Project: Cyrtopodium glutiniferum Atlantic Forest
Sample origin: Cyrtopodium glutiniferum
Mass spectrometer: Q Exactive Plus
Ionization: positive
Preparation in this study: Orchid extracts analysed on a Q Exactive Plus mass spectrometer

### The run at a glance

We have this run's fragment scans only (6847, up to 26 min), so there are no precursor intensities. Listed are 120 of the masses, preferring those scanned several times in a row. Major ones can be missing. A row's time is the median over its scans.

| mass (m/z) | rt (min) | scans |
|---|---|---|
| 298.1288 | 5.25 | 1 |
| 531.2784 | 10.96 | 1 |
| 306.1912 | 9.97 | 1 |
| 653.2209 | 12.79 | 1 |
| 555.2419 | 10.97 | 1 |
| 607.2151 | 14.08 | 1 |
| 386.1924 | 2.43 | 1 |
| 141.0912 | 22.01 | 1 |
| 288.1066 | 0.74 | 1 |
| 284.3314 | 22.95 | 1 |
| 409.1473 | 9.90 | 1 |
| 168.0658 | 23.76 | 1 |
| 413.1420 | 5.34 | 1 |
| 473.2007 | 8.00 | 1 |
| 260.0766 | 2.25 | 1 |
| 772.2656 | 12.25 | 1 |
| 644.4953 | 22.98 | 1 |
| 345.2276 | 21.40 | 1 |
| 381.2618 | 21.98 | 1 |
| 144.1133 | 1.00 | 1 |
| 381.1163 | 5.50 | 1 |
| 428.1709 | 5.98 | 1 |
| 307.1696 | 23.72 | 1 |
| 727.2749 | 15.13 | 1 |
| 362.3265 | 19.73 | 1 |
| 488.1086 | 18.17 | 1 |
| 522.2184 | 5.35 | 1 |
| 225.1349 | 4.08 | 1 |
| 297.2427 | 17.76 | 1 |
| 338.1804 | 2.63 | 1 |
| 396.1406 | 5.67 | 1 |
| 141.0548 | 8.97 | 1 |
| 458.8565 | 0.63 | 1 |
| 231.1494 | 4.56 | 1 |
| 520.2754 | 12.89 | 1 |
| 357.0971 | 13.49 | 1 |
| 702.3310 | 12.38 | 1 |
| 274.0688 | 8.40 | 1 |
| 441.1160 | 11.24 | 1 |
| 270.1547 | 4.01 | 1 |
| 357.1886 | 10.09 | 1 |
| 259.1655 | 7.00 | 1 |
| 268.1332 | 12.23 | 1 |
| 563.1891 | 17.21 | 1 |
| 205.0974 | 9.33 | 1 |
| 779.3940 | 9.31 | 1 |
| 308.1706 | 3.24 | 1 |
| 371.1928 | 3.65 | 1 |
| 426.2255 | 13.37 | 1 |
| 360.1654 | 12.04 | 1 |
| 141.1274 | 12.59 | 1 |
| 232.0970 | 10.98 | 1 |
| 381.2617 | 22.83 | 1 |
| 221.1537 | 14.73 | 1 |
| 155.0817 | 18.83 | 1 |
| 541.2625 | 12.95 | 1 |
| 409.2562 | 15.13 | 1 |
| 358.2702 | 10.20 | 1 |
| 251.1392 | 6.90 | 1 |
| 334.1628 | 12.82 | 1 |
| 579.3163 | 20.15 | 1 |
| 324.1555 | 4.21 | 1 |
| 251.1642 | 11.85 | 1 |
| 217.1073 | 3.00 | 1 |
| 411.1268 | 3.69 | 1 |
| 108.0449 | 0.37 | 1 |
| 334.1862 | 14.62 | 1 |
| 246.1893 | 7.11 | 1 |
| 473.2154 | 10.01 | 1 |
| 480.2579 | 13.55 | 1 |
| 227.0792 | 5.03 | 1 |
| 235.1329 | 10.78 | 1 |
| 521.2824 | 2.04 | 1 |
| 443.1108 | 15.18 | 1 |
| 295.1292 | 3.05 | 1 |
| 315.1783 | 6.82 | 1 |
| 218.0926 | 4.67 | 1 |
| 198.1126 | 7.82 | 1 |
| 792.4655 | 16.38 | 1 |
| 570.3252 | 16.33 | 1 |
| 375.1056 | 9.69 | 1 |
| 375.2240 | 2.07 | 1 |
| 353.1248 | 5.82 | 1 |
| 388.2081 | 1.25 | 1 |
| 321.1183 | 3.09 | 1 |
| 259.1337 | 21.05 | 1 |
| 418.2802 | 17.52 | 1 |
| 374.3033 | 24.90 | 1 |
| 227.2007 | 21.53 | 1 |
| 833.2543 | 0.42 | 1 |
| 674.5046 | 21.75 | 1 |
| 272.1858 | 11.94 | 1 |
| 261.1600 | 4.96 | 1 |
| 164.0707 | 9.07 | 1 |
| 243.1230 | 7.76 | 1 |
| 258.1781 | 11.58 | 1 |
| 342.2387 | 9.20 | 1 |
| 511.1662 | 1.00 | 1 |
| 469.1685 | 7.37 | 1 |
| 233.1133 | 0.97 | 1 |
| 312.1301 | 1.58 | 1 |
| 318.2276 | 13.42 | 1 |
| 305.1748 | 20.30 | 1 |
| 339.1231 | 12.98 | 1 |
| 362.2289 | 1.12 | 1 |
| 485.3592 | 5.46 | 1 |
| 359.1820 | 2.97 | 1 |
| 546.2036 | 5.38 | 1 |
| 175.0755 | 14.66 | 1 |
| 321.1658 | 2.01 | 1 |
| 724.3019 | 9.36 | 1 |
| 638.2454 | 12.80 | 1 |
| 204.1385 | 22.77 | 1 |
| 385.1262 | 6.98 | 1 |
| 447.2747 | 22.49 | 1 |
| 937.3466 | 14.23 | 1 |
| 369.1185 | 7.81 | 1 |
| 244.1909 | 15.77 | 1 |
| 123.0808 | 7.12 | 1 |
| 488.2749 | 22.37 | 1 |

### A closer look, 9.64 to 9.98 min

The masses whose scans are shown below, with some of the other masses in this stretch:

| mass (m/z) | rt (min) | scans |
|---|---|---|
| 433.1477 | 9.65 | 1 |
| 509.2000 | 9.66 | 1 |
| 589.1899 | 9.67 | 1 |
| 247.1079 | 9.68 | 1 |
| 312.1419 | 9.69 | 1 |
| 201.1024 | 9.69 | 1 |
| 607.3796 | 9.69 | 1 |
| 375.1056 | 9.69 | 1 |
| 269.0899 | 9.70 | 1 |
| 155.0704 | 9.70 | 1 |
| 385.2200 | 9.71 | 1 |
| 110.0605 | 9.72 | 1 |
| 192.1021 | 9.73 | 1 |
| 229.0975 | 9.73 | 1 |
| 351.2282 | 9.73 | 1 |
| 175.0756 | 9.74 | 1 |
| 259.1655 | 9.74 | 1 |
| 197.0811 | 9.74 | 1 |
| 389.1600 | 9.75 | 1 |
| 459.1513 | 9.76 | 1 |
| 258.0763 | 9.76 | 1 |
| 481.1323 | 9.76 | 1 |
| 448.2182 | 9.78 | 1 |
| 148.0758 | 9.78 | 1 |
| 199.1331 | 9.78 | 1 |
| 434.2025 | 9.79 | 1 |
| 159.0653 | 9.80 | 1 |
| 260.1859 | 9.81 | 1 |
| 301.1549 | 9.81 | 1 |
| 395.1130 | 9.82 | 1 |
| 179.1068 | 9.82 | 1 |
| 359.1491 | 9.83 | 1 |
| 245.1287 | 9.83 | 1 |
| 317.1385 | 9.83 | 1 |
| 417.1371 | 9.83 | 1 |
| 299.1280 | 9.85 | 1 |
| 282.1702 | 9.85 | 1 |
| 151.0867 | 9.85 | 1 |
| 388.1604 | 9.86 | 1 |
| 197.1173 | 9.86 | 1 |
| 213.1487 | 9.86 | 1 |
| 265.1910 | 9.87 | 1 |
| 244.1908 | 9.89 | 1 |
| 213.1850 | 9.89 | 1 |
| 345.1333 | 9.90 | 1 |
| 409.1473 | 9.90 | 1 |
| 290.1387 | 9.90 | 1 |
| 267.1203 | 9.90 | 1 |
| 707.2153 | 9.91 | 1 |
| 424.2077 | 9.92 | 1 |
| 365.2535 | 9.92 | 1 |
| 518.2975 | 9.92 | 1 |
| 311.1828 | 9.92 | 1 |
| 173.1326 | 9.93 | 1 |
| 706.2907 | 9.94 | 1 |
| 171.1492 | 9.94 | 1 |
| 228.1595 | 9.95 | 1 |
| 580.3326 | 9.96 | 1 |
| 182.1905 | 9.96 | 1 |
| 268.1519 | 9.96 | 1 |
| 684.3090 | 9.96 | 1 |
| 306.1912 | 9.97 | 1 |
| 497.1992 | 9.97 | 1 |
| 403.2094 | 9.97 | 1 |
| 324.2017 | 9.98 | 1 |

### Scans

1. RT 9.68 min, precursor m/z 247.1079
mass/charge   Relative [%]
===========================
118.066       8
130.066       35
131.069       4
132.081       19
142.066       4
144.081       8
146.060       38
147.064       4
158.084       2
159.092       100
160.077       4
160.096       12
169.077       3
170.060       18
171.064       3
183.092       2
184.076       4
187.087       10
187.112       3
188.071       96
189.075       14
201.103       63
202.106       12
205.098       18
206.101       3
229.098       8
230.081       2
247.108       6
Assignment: Level 2: N-Acetyltryptophan | C13H14N2O3 | [M+H]+ | CC(=O)NC(Cc1c[nH]c2ccccc12)C(=O)O.
Peak formulas, by exact mass:
  247.108 C13H15N2O3+ precursor
  230.081 C13H12NO3+ loss of NH3
  229.098 C13H13N2O2+ loss of H2O
  205.098 C11H13N2O2+ loss of C2H2O
  201.103 C12H13N2O+ loss of CH2O2
  188.071 C11H10NO2+ from *C(Cc1c[nH]c2ccccc12)C(=O)O
  187.087 C11H11N2O+ loss of C2H4O2
  184.076 C12H10NO+ loss of CH5NO2
  183.092 C12H11N2+ loss of CH2O2 + H2O
  170.060 C11H8NO+ loss of C2H7NO2
  169.077 C11H9N2+ loss of C2H6O3
  160.077 C10H10NO+ loss of C3H5NO2
  159.092 C10H11N2+ tryptophan immonium
  146.060 C9H8NO+ loss of C4H7NO2
  144.081 C10H10N+ loss of C3H5NO3
  142.066 C10H8N+ loss of C3H7NO3
  132.081 C9H10N+ from *Cc1c[nH]c2ccccc12
  130.066 C9H8N+ indolylmethyl (quinolinium)
  118.066 C8H8N+ from *c1c[nH]c2ccccc12

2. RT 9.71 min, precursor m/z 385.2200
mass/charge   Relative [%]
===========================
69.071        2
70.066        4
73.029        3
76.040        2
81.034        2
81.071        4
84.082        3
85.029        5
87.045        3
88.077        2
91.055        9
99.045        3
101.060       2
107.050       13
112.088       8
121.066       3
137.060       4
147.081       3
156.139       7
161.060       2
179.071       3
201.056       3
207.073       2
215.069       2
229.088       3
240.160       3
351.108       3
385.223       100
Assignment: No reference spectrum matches. Tentative formulas, best first: C16H29N6O5+ 0.19. Fragments with one fitting formula: 156.139 C9H18NO+, 112.088 C5H10N3+, 107.050 C7H7O+, 101.060 C5H9O2+, 91.055 C7H7+, 85.029 C4H5O2+, 81.071 C6H9+, 81.034 C5H5O+, 70.066 C4H8N+. Often a marker: 91.055 (benzyl or tropylium), 70.066 (proline immonium); isomers are possible.

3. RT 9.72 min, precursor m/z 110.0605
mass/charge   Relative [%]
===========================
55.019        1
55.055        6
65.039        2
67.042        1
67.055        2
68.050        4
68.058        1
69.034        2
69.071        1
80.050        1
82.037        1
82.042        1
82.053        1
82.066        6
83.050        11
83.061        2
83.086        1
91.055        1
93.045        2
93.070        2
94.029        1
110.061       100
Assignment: The ion is C6H8NO+.
Peak formulas, by exact mass:
  110.061 C6H8NO+ precursor
  94.029 C5H4NO+ loss of CH4
  83.050 C5H7O+ loss of HCN
  82.066 C5H8N+ loss of CO
  80.050 C5H6N+ loss of CH2O
  69.034 C4H5O+ loss of C2H3N
  68.050 C4H6N+ loss of C2H2O
  67.055 C5H7+ loss of HNCO
  65.039 C5H5+ loss of CH3NO
  55.055 C4H7+ loss of C2HNO
  55.019 C3H3O+ loss of C3H5N

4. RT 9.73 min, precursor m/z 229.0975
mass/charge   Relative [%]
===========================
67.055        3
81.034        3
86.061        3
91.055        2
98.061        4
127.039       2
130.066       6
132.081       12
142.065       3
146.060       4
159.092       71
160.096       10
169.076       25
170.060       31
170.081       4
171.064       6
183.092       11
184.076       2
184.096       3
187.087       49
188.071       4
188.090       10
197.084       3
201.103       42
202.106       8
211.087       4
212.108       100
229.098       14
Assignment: Elutes with scan 1, and together they fit one molecule, C13H14N2O3, as [M+H]+ there and [M+H-H2O]+ here. So this ion is probably C13H13N2O2+.
Peak formulas, by exact mass:
  229.098 C13H13N2O2+ precursor
  201.103 C12H13N2O+ loss of CO
  188.071 C11H10NO2+ loss of C2H3N
  187.087 C11H11N2O+ loss of C2H2O
  183.092 C12H11N2+ loss of CH2O2
  170.060 C11H8NO+ loss of C2H5NO
  169.076 C11H9N2+ loss of C2H4O2
  159.092 C10H11N2+ loss of C3H2O2
  132.081 C9H10N+ loss of C4H3NO2
  130.066 C9H8N+ loss of C4H5NO2
Candidates for C13H14N2O3 [M+H-H2O]+, with the chance of each:
  N-Acetyltryptophan, CC(=O)NC(Cc1c[nH]c2ccccc12)C(=O)O: 24%
  other: 76%

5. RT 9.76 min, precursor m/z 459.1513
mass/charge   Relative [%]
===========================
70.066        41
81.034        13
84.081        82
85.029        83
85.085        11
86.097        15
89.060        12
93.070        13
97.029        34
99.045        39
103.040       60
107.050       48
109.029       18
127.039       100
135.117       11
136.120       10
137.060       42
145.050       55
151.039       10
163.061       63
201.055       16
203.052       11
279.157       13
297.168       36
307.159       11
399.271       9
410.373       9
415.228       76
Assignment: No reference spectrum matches. Formula: undetermined. Fragments with one fitting formula: 163.061 C6H11O5+, 151.039 C8H7O3+, 135.117 C10H15+, 127.039 C6H7O3+, 109.029 C6H5O2+, 107.050 C7H7O+, 103.040 C4H7O3+, 99.045 C5H7O2+, 97.029 C5H5O2+, 93.070 C7H9+, 89.060 C4H9O2+, 86.097 C5H12N+, 85.029 C4H5O2+, 84.081 C5H10N+, 81.034 C5H5O+, 70.066 C4H8N+. Often a marker: 163.061 (hexose oxonium), 86.097 (leucine or isoleucine immonium), 84.081 (lysine or pipecolate immonium); isomers are possible.

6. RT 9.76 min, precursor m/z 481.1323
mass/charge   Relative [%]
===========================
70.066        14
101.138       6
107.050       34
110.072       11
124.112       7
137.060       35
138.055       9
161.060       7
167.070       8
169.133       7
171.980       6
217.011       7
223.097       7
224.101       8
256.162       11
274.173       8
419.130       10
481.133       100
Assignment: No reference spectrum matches. Formula: undetermined. Fragments with one fitting formula: 138.055 C7H8NO2+, 110.072 C5H8N3+, 107.050 C7H7O+, 70.066 C4H8N+. Often a marker: 110.072 (histidine immonium), 70.066 (proline immonium); isomers are possible.

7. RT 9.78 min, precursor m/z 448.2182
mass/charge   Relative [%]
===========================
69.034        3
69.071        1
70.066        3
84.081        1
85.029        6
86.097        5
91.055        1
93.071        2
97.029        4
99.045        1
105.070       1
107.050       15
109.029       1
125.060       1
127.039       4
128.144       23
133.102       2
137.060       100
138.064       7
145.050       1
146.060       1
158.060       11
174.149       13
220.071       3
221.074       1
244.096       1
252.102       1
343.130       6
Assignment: Tentative composition C20H34NO10+.
Peak formulas, by exact mass:
  174.149 C9H20NO2+
  158.060 C10H8NO+
  137.060 C8H9O2+
  107.050 C7H7O+
  85.029 C4H5O2+

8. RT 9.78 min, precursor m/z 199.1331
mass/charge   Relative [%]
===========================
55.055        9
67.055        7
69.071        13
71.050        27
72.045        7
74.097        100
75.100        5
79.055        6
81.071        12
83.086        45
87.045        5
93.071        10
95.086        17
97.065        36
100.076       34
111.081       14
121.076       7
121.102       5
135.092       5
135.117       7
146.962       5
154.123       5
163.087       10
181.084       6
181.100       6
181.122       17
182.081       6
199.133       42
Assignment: The ion is C11H19O3+.
Peak formulas, by exact mass:
  199.133 C11H19O3+ precursor
  181.122 C11H17O2+ loss of H2O
  135.117 C10H15+ loss of CH2O2 + H2O
  121.102 C9H13+ loss of C2H6O3
  111.081 C7H11O+ loss of C4H8O2
  97.065 C6H9O+ loss of C5H10O2
  95.086 C7H11+ loss of C4H8O3
  93.071 C7H9+ loss of C4H10O3
  87.045 C4H7O2+ loss of C7H12O
  83.086 C6H11+ loss of C5H8O3
  81.071 C6H9+ loss of C5H10O3
  79.055 C6H7+ loss of C5H12O3
  71.050 C4H7O+ loss of C7H12O2
  69.071 C5H9+ loss of C6H10O3
  67.055 C5H7+ loss of C6H12O3
  55.055 C4H7+ loss of C7H12O3

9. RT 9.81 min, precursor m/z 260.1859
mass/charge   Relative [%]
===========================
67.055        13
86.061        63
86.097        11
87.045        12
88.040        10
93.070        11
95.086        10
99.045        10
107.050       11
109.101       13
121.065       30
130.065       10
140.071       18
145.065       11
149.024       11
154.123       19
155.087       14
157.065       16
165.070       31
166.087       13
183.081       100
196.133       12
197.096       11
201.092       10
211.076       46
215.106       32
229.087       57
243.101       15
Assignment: Tentative composition C13H26NO4+. This scan alone may not settle the call. Much of the strong signal is not assigned to this ion.

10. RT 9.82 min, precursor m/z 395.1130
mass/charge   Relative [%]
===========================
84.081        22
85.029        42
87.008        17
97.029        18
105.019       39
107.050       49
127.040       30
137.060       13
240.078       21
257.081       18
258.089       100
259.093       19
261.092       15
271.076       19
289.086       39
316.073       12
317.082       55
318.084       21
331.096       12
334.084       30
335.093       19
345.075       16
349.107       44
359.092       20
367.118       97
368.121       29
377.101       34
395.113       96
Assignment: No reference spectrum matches. Formula: undetermined. Precursor loses CO to 367.118, 2 H2O to 359.092, CH2O2 to 349.107, C2H4O2 to 335.093. Fragments with one fitting formula: 127.040 C6H7O3+, 107.050 C7H7O+, 105.019 C3H5O4+, 97.029 C5H5O2+, 87.008 C3H3O3+, 85.029 C4H5O2+, 84.081 C5H10N+. Often a marker: 84.081 (lysine or pipecolate immonium); isomers are possible.

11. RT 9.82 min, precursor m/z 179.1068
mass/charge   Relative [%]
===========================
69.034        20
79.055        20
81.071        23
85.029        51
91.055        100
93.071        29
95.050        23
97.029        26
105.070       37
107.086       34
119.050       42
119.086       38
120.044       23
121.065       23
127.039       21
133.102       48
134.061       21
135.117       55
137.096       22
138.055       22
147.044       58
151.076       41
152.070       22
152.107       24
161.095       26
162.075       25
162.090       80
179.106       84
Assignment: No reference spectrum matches. Formula: undetermined. Precursor loses C2H4 to 151.076, CO2 to 135.117, CH2O2 to 133.102, C2H4O2 to 119.086. Fragments with one fitting formula: 135.117 C10H15+, 133.102 C10H13+, 121.065 C8H9O+, 119.086 C9H11+, 107.086 C8H11+, 105.070 C8H9+, 97.029 C5H5O2+, 95.050 C6H7O+, 93.071 C7H9+, 91.055 C7H7+, 85.029 C4H5O2+, 81.071 C6H9+, 79.055 C6H7+. Often a marker: 91.055 (benzyl or tropylium); isomers are possible.

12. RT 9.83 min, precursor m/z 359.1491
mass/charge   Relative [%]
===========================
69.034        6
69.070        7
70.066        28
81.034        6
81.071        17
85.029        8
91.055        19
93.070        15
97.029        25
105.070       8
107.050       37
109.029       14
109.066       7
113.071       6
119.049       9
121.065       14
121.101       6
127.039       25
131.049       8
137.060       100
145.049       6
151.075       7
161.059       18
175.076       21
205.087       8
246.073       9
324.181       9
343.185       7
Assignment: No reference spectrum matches. Formula: undetermined. Fragments with one fitting formula: 131.049 C9H7O+, 127.039 C6H7O3+, 121.065 C8H9O+, 113.071 C5H9N2O+, 109.066 C7H9O+, 109.029 C6H5O2+, 107.050 C7H7O+, 105.070 C8H9+, 97.029 C5H5O2+, 93.070 C7H9+, 91.055 C7H7+, 85.029 C4H5O2+, 81.071 C6H9+, 81.034 C5H5O+, 70.066 C4H8N+, 69.070 C5H9+, 69.034 C4H5O+. Often a marker: 91.055 (benzyl or tropylium), 70.066 (proline immonium); isomers are possible.

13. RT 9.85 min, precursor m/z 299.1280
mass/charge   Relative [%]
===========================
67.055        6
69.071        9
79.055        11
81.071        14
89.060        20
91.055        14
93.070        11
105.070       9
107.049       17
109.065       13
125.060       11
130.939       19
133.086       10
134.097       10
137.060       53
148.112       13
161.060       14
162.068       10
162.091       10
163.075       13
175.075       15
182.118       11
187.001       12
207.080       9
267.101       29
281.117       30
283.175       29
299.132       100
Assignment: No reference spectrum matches. Formula: undetermined. Precursor loses CH4O to 267.101. Fragments with one fitting formula: 134.097 C9H12N+, 133.086 C6H13O3+, 125.060 C7H9O2+, 109.065 C7H9O+, 107.049 C7H7O+, 105.070 C8H9+, 93.070 C7H9+, 91.055 C7H7+, 89.060 C4H9O2+, 81.071 C6H9+, 79.055 C6H7+, 69.071 C5H9+, 67.055 C5H7+. Often a marker: 133.086 (polyethylene glycol unit), 91.055 (benzyl or tropylium), 89.060 (polyethylene glycol unit); isomers are possible.

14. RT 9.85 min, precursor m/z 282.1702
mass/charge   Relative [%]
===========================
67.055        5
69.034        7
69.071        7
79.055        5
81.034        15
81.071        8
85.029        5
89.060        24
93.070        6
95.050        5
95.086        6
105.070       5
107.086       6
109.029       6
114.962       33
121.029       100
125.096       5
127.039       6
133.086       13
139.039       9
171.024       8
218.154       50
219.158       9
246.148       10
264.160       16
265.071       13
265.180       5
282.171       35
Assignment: C15H24NO4+; most likely C15H23NO4 as [M+H]+. No structure assigned.
Peak formulas, by exact mass:
  282.171 C15H24NO4+ precursor
  218.154 C14H20NO+ loss of CH2O2 + H2O
  139.039 C7H7O3+ loss of C8H17NO
  127.039 C6H7O3+ loss of C9H17NO
  125.096 C8H13O+ loss of C7H11NO3
  121.029 C7H5O2+ loss of C8H19NO2
  109.029 C6H5O2+ loss of C9H19NO2
  107.086 C8H11+ loss of C7H13NO4
  105.070 C8H9+ loss of C7H15NO4
  95.086 C7H11+ loss of C8H13NO4
  95.050 C6H7O+ loss of C9H17NO3
  93.070 C7H9+ loss of C8H15NO4
  85.029 C4H5O2+ loss of C11H19NO2
  81.071 C6H9+
  81.034 C5H5O+
  79.055 C6H7+
  69.071 C5H9+
  69.034 C4H5O+
  67.055 C5H7+
Candidates for C15H23NO4 [M+H]+, with the chance of each:
  Cycloheximide, CC1CC(C)C(=O)C(C(O)CC2CC(=O)NC(=O)C2)C1: 6%
  Myxofacycline C, CC(C)CCCCC(=O)c1cc(CCCC(=O)O)no1: 4%
  other: 90%

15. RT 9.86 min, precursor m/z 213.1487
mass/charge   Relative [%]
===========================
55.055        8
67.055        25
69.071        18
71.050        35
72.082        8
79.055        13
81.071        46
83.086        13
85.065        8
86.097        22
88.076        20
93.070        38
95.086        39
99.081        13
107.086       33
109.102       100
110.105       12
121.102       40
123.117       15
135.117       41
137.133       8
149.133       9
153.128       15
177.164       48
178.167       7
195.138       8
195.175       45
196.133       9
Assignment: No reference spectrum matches. Formula: undetermined. Precursor loses C2H4O2 to 153.128. Fragments with one fitting formula: 153.128 C10H17O+, 149.133 C11H17+, 137.133 C10H17+, 135.117 C10H15+, 123.117 C9H15+, 121.102 C9H13+, 109.102 C8H13+, 107.086 C8H11+, 99.081 C6H11O+, 95.086 C7H11+, 93.070 C7H9+, 85.065 C5H9O+, 83.086 C6H11+, 81.071 C6H9+, 79.055 C6H7+, 71.050 C4H7O+, 67.055 C5H7+.

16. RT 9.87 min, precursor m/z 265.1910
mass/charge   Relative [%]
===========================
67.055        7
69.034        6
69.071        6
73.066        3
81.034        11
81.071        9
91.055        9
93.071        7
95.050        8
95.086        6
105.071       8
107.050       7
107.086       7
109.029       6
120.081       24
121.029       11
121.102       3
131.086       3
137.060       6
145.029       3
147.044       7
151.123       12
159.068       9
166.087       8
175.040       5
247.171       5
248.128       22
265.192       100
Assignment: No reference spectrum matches. Formula: undetermined. Fragments with one fitting formula: 151.123 C9H15N2+, 137.060 C8H9O2+, 131.086 C10H11+, 121.102 C9H13+, 120.081 C8H10N+, 109.029 C6H5O2+, 107.086 C8H11+, 107.050 C7H7O+, 105.071 C8H9+, 95.086 C7H11+, 95.050 C6H7O+, 93.071 C7H9+, 91.055 C7H7+, 81.071 C6H9+, 81.034 C5H5O+. Often a marker: 120.081 (phenylalanine immonium), 91.055 (benzyl or tropylium); isomers are possible.

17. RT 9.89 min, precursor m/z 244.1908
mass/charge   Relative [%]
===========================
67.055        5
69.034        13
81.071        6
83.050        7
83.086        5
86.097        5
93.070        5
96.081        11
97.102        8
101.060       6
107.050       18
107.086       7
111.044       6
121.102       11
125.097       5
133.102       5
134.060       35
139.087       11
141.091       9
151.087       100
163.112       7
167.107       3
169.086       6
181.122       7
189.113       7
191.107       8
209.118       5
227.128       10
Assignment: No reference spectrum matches. Formula: undetermined. Fragments with one fitting formula: 141.091 C8H13O2+, 101.060 C5H9O2+, 97.102 C7H13+, 96.081 C6H10N+, 86.097 C5H12N+, 83.086 C6H11+, 83.050 C5H7O+, 81.071 C6H9+, 67.055 C5H7+.

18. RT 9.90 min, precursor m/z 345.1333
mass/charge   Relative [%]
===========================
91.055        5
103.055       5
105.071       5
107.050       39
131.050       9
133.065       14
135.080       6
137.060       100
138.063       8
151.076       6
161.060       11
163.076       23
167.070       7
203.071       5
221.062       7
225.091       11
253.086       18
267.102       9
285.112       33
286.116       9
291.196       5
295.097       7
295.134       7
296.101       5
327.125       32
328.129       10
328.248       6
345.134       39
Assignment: C19H21O6+; most likely C19H20O6 as [M+H]+. No structure assigned.
Peak formulas, by exact mass:
  345.134 C19H21O6+ precursor
  327.125 C19H19O5+ loss of H2O
  295.097 C18H15O4+
  225.091 C15H13O2+ loss of C4H8O4
  203.071 C12H11O3+ loss of C7H10O3
  167.070 C9H11O3+ loss of C10H10O3
  163.076 C10H11O2+ loss of C9H10O4
  161.060 C10H9O2+ loss of C9H12O4
  151.076 C9H11O2+ loss of C10H10O4
  137.060 C8H9O2+
  135.080 C9H11O+
  133.065 C9H9O+
  131.050 C9H7O+
  107.050 C7H7O+
  105.071 C8H9+
  103.055 C8H7+
  91.055 C7H7+

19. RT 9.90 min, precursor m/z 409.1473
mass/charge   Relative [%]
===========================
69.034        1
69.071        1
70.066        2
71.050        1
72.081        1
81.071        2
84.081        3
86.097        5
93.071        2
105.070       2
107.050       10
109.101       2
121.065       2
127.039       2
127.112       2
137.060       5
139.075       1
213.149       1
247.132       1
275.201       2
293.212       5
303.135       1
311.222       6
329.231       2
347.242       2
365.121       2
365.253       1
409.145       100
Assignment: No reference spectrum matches. Formula: undetermined. Fragments with one fitting formula: 127.112 C8H15O+, 127.039 C6H7O3+, 121.065 C8H9O+, 109.101 C8H13+, 107.050 C7H7O+, 105.070 C8H9+, 93.071 C7H9+, 86.097 C5H12N+, 84.081 C5H10N+, 81.071 C6H9+, 72.081 C4H10N+, 71.050 C4H7O+, 70.066 C4H8N+, 69.034 C4H5O+. Often a marker: 86.097 (leucine or isoleucine immonium), 84.081 (lysine or pipecolate immonium), 70.066 (proline immonium); isomers are possible.

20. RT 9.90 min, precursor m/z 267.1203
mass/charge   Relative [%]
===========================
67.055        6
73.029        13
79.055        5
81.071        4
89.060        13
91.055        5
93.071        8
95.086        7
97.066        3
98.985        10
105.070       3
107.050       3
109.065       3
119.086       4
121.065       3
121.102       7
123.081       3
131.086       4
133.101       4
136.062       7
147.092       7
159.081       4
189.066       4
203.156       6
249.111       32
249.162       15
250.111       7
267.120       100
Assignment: Tentative composition C12H20NaO5+. This ion alone may not settle the call.
Peak formulas, by exact mass:
  267.120 C12H20NaO5+ precursor
  249.111 C12H18NaO4+ loss of H2O
  159.081 C11H11O+
  133.101 C10H13+
  131.086 C10H11+
  123.081 C8H11O+ loss of C4H9NaO4
  121.102 C9H13+ loss of C3H7NaO5
  121.065 C8H9O+
  119.086 C9H11+
  109.065 C7H9O+ loss of C5H11NaO4
  107.050 C7H7O+
  105.070 C8H9+
  97.066 C6H9O+ loss of C6H11NaO4
  95.086 C7H11+ loss of C5H9NaO5
  93.071 C7H9+ loss of C5H11NaO5
  91.055 C7H7+
  89.060 C4H9O2+ loss of C8H11NaO3
  81.071 C6H9+ loss of C6H11NaO5
  79.055 C6H7+ loss of C6H13NaO5
  73.029 C3H5O2+ loss of C9H15NaO3
  67.055 C5H7+

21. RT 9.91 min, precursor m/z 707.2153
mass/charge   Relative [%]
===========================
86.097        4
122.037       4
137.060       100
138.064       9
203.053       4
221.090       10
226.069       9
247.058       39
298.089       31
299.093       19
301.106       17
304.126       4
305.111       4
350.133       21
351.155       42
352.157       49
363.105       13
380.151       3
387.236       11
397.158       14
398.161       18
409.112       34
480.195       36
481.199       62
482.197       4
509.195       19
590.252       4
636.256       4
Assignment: Tentative composition C31H40NaO17+. This scan alone may not settle the call.

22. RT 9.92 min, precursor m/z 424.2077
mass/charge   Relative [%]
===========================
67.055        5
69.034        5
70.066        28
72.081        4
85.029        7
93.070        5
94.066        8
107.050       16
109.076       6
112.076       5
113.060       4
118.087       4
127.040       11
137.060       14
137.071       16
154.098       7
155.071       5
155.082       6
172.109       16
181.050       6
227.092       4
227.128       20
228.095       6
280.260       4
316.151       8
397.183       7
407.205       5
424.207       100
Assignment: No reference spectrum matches. Formula: undetermined. Fragments with one fitting formula: 172.109 C7H14N3O2+, 155.082 C7H11N2O2+, 155.071 C8H11O3+, 154.098 C7H12N3O+, 137.071 C7H9N2O+, 118.087 C5H12NO2+, 113.060 C6H9O2+, 112.076 C6H10NO+, 109.076 C6H9N2+, 107.050 C7H7O+, 94.066 C6H8N+, 93.070 C7H9+, 85.029 C4H5O2+, 72.081 C4H10N+, 70.066 C4H8N+, 69.034 C4H5O+, 67.055 C5H7+. Often a marker: 70.066 (proline immonium); isomers are possible.

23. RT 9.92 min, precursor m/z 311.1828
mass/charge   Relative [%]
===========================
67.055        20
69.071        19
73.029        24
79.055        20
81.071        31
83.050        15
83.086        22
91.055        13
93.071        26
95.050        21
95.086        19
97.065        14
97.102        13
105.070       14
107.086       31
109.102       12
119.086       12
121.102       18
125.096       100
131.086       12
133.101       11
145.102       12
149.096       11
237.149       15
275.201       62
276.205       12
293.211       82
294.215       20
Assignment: Tentative composition C15H28NaO5+.
Peak formulas, by exact mass:
  237.149 C14H21O3+
  149.096 C10H13O+
  145.102 C11H13+
  133.101 C10H13+
  131.086 C10H11+
  125.096 C8H13O+ loss of C7H15NaO4
  121.102 C9H13+
  119.086 C9H11+
  109.102 C8H13+
  107.086 C8H11+
  105.070 C8H9+
  97.102 C7H13+
  97.065 C6H9O+
  95.086 C7H11+
  95.050 C6H7O+
  93.071 C7H9+
  91.055 C7H7+
  83.086 C6H11+
  83.050 C5H7O+
  81.071 C6H9+
  79.055 C6H7+
  73.029 C3H5O2+
  69.071 C5H9+
  67.055 C5H7+

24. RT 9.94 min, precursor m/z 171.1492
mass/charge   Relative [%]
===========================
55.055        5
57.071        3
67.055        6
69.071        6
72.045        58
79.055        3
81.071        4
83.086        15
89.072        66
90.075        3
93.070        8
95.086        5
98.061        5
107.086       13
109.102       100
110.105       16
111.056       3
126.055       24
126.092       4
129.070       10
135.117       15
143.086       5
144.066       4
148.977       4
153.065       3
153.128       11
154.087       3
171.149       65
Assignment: C9H19N2O+; most likely C9H18N2O as [M+H]+. No structure assigned.
Peak formulas, by exact mass:
  171.149 C9H19N2O+ precursor
  109.102 C8H13+ loss of CH6N2O
  107.086 C8H11+
  98.061 C5H8NO+ loss of C4H11N
  95.086 C7H11+ loss of C2H8N2O
  93.070 C7H9+
  89.072 C3H9N2O+ loss of C6H10
  83.086 C6H11+ loss of C3H8N2O
  72.045 C3H6NO+ loss of C6H13N
  69.071 C5H9+ loss of C4H10N2O
  67.055 C5H7+ loss of C4H12N2O
  55.055 C4H7+ loss of C5H12N2O

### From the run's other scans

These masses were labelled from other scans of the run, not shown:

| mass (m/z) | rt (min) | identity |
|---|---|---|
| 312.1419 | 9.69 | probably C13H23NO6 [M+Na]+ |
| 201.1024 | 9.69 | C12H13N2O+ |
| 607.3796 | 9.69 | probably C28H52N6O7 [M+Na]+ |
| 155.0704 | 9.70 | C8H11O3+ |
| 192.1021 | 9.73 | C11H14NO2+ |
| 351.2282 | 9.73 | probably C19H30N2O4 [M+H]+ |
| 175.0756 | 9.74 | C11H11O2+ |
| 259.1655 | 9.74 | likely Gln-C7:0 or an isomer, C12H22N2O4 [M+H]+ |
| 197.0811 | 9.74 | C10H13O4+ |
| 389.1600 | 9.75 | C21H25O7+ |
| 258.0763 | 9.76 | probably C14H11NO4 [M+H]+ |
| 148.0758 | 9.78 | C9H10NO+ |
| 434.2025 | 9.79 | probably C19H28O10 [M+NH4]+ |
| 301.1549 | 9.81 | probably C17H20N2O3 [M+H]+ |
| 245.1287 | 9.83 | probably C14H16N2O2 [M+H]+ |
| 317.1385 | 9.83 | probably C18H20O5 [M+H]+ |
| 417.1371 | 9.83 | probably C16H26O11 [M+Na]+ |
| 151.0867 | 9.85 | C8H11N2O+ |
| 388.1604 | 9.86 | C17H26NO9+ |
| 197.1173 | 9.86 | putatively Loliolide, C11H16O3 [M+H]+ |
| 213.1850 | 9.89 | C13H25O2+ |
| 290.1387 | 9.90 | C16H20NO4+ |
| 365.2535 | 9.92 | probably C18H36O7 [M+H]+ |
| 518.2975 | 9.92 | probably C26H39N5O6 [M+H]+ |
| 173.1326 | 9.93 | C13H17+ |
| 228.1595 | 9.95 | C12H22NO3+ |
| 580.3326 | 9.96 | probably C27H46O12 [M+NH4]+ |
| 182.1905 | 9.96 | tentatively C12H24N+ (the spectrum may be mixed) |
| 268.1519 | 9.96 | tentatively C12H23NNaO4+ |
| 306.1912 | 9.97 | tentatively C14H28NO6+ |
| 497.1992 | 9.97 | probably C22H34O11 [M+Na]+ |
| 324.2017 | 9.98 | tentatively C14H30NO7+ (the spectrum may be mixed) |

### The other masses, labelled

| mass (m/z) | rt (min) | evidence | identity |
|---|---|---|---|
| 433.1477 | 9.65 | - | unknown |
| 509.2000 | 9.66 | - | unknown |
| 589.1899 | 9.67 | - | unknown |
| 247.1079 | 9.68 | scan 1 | putatively N-Acetyltryptophan, C13H14N2O3 [M+H]+ |
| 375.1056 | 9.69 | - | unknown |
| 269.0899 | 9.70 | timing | probably [M+Na]+ of the molecule that gives 247.1079 (putatively N-Acetyltryptophan) |
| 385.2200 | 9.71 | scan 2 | unknown |
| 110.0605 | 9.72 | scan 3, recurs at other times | C6H8NO+ (perhaps background, or a peak's tail) |
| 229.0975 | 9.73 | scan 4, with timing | probably [M+H-H2O]+ of the molecule that gives 247.1079 (putatively N-Acetyltryptophan) |
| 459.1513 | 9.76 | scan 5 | unknown |
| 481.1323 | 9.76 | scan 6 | unknown |
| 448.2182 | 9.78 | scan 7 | tentatively C20H34NO10+ |
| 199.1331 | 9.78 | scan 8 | C11H19O3+ |
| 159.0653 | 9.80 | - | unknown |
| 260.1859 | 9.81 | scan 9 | tentatively C13H26NO4+ (the spectrum may be mixed) |
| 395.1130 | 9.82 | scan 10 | unknown |
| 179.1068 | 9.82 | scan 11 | unknown |
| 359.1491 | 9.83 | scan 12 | unknown |
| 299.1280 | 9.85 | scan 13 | unknown |
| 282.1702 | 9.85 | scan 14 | probably C15H23NO4 [M+H]+ |
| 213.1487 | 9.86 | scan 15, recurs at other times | unknown (perhaps background, or a peak's tail) |
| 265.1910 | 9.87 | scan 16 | unknown |
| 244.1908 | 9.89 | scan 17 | unknown |
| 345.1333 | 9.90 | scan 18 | probably C19H20O6 [M+H]+ |
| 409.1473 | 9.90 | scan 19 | unknown |
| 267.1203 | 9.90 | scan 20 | tentatively C12H20NaO5+ |
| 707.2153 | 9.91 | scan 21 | tentatively C31H40NaO17+ |
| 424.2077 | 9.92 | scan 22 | unknown |
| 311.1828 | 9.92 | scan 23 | tentatively C15H28NaO5+ |
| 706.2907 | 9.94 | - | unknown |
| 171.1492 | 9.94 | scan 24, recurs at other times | probably C9H18N2O [M+H]+ (perhaps background, or a peak's tail) |
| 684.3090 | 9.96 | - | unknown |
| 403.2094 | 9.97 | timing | probably [M+K]+ of the molecule that gives 365.2535 (C18H36O7) |

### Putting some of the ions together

- At 9.68 min, 3 masses probably come from one molecule, putatively N-Acetyltryptophan (C13H14N2O3): 247.1079 [M+H]+, 269.0899 [M+Na]+ and 229.0975 [M+H-H2O]+.
- At 9.92 min, 2 masses probably come from one molecule, C18H36O7: 365.2535 [M+H]+ and 403.2094 [M+K]+.